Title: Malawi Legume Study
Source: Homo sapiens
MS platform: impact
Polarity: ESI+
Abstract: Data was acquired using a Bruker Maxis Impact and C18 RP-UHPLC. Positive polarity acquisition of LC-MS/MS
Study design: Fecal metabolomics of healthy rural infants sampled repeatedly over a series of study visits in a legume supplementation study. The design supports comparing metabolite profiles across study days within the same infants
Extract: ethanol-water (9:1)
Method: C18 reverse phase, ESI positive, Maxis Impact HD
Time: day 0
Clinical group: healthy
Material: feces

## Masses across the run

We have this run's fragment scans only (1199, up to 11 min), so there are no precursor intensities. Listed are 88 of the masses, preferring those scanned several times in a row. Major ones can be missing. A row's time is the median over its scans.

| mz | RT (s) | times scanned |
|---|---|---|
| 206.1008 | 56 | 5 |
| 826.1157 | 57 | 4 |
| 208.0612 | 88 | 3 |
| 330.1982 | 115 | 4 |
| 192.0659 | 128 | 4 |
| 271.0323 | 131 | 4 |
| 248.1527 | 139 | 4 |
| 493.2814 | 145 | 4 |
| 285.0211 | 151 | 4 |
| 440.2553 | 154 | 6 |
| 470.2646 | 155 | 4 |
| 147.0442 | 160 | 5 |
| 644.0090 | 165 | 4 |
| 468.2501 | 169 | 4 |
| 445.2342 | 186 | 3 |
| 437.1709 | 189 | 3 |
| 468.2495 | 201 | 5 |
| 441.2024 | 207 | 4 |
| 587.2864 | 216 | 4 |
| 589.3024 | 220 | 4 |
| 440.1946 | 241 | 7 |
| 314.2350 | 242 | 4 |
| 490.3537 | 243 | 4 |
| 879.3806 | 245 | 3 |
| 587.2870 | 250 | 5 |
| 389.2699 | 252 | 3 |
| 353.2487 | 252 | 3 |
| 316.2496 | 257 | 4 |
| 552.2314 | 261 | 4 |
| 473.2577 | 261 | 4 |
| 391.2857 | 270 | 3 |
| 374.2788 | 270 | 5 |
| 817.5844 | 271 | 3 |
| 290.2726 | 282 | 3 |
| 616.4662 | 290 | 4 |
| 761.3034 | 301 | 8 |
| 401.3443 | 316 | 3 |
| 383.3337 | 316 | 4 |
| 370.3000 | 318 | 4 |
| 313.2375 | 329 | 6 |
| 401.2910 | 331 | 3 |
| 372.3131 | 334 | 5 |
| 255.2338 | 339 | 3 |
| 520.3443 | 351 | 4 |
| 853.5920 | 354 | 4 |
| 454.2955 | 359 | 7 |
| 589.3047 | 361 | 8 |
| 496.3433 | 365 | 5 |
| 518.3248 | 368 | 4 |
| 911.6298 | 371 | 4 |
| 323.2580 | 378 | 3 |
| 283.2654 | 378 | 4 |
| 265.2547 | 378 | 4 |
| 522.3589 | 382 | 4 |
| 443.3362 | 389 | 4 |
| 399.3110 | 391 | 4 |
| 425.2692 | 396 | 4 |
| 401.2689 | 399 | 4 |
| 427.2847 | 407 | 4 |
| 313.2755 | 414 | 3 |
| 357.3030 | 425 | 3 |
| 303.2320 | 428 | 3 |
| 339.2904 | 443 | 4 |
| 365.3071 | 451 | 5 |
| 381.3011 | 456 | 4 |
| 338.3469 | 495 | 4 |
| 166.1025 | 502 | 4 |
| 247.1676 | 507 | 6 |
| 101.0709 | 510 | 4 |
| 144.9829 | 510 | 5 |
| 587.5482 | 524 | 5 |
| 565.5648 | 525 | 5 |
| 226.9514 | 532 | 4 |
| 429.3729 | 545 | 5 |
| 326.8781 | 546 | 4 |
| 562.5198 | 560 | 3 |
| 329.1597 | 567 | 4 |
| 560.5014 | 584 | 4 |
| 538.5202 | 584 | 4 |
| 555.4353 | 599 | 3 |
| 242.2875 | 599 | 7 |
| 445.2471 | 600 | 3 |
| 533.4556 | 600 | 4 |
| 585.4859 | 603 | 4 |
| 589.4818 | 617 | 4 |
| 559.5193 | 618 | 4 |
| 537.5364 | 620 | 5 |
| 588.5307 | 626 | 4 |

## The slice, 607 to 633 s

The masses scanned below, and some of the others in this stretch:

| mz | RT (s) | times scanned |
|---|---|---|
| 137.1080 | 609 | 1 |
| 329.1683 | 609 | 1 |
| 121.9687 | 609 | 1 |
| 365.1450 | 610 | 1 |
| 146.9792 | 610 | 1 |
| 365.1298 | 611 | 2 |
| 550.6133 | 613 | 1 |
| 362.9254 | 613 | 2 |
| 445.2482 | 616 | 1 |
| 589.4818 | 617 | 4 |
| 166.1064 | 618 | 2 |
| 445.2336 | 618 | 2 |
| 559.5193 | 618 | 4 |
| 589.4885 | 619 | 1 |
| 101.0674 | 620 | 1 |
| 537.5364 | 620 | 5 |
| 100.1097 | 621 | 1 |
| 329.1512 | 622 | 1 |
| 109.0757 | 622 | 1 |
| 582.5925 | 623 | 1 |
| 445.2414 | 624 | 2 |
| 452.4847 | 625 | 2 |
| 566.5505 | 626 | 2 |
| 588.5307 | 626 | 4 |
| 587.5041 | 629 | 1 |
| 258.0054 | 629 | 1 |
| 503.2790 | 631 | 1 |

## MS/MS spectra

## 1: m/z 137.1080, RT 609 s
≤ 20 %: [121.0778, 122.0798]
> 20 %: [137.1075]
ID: The ion is C8H13N2+. This scan alone may not settle the call.

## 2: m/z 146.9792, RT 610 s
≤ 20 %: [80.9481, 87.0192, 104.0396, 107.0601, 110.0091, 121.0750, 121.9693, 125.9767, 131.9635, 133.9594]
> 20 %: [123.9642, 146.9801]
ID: Reads as inorganic or metal-containing ion.

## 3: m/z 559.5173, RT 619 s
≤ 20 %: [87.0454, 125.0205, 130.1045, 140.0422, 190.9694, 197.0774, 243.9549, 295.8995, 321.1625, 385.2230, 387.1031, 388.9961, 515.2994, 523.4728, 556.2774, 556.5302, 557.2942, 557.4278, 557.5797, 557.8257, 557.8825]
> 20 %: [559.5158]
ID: Tentative composition C34H68N2NaO2+. Another ion of the same compound would help confirm this.

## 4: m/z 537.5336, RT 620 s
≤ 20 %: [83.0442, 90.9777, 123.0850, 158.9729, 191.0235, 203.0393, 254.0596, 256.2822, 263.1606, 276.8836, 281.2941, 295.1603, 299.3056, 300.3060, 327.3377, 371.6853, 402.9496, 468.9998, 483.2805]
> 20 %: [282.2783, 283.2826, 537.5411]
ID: C34H69N2O2+; most likely C34H68N2O2 as [M+H]+. No structure assigned. This scan alone may not settle the call.
Annotated peaks:
  m/z 537.5411 C34H69N2O2+ precursor
  m/z 327.3377 C20H43N2O+
  m/z 299.3056 C18H39N2O+
  m/z 282.2783 C18H36NO+
  m/z 281.2941 C18H37N2+
Structure candidates for C34H68N2O2 [M+H]+, most likely first:
  N-[2-(hexadecanoylamino)ethyl]hexadecanamide, CCCCCCCCCCCCCCCC(=O)NCCNC(=O)CCCCCCCCCCCCCCC (18%)
  2-hexyl-N-[2-(2-hexyldecanoylamino)ethyl]decanamide, CCCCCCCCC(CCCCCC)C(=O)NCCNC(=O)C(CCCCCC)CCCCCCCC (4%)
  none of these (78%)

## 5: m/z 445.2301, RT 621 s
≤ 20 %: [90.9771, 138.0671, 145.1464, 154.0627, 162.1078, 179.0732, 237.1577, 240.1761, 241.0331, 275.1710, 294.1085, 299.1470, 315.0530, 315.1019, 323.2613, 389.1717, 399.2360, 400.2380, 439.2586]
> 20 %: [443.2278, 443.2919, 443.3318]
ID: Neutral losses: C4H8 to 389.1717. Fragments with one fitting formula: 145.1464 C6H17N4+.

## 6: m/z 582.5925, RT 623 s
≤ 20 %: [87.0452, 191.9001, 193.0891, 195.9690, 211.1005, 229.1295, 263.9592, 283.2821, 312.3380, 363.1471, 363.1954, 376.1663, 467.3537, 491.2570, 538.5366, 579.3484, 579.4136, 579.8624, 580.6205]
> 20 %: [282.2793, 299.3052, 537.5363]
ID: Tentatively N-[2-(hexadecanoylamino)ethyl]octadecanamide, CCCCCCCCCCCCCCCCCC(=O)NCCNC(=O)CCCCCCCCCCCCCCC or a related isomer (C36H72N2O2, [M+NH4]+). This scan alone may not settle the call.
Annotated peaks:
  m/z 538.5366 C33H68N3O2+ (C3H8 lost)
  m/z 537.5363 C34H69N2O2+ (C2H7N lost)
  m/z 312.3380 C19H42N3+
  m/z 299.3052 C18H39N2O+
  m/z 282.2793 C18H36NO+
  m/z 87.0452 C4H7O2+

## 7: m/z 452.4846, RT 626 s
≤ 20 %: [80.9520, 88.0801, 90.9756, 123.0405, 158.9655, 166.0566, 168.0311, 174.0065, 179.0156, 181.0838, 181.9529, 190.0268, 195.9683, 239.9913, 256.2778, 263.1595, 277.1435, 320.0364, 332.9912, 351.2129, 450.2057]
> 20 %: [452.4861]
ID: Tentative composition C30H62NO+. This scan alone may not settle the call.

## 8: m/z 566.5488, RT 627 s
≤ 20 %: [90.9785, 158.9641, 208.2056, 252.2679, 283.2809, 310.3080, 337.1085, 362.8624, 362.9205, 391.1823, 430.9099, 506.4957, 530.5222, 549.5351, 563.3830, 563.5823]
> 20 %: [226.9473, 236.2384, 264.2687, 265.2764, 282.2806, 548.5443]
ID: A weak lead: Cer 36:1;O2, C36H71NO3, [M+H]+.
Annotated peaks:
  m/z 548.5443 C36H70NO2+ (H2O lost)
  m/z 506.4957 C33H64NO2+ (C3H8O lost)
  m/z 282.2806 C18H36NO+
  m/z 264.2687 C18H34N+
  m/z 252.2679 C17H34N+
  m/z 236.2384 C16H30N+
  m/z 208.2056 C14H26N+

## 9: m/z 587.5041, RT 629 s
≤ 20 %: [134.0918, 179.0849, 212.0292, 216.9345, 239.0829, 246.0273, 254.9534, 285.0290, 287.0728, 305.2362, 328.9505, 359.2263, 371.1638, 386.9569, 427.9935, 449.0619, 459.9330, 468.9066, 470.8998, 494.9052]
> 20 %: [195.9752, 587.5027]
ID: Tentative composition C36H68NaO4+. Another ion of the same compound would help confirm this.

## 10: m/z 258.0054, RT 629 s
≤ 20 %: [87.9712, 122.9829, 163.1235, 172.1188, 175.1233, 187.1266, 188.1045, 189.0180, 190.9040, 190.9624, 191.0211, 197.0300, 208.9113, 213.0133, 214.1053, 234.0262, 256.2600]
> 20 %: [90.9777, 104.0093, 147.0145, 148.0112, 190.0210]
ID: Reads as inorganic or metal-containing ion. This scan alone may not settle the call.

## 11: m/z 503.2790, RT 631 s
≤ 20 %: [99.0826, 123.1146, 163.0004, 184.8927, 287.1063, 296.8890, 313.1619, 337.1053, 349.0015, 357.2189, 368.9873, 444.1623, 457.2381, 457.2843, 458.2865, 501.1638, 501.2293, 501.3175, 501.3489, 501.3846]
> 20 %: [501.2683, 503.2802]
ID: Neutral losses: C2H6O to 457.2381, C6H10O4 to 357.2189.

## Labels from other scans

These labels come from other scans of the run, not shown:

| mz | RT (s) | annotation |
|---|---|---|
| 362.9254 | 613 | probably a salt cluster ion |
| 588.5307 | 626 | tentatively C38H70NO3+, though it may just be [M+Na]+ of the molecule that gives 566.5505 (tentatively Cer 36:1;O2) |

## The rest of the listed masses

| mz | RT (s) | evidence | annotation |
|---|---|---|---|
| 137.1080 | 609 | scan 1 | probably C8H13N2+ |
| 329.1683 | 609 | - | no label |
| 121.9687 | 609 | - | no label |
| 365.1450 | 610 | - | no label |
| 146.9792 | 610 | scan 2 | probably an inorganic or metal-containing ion |
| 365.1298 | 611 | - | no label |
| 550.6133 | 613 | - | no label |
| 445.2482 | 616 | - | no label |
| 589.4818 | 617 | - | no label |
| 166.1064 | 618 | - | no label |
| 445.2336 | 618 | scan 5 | no label |
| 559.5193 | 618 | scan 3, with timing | probably [M+Na]+ of the molecule that gives 537.5364 (C34H68N2O2) |
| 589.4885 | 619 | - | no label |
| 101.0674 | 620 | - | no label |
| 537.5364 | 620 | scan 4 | probably C34H68N2O2 [M+H]+ |
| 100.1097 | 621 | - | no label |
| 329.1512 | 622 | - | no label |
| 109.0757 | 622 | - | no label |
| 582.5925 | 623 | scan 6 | tentatively N-[2-(hexadecanoylamino)ethyl]octadecanamide or an isomer, C36H72N2O2 [M+NH4]+, usually a lab contaminant |
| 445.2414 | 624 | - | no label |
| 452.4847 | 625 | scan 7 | tentatively C30H62NO+ |
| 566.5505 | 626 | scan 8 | tentatively Cer 36:1;O2, C36H71NO3 [M+H]+ |
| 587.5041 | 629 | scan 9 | tentatively C36H68NaO4+ |
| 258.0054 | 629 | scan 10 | probably an inorganic or metal-containing ion |
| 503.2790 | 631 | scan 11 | no label |

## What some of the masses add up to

- At 620 s, 2 masses probably come from one molecule, C34H68N2O2: 537.5364 [M+H]+ and 559.5193 [M+Na]+.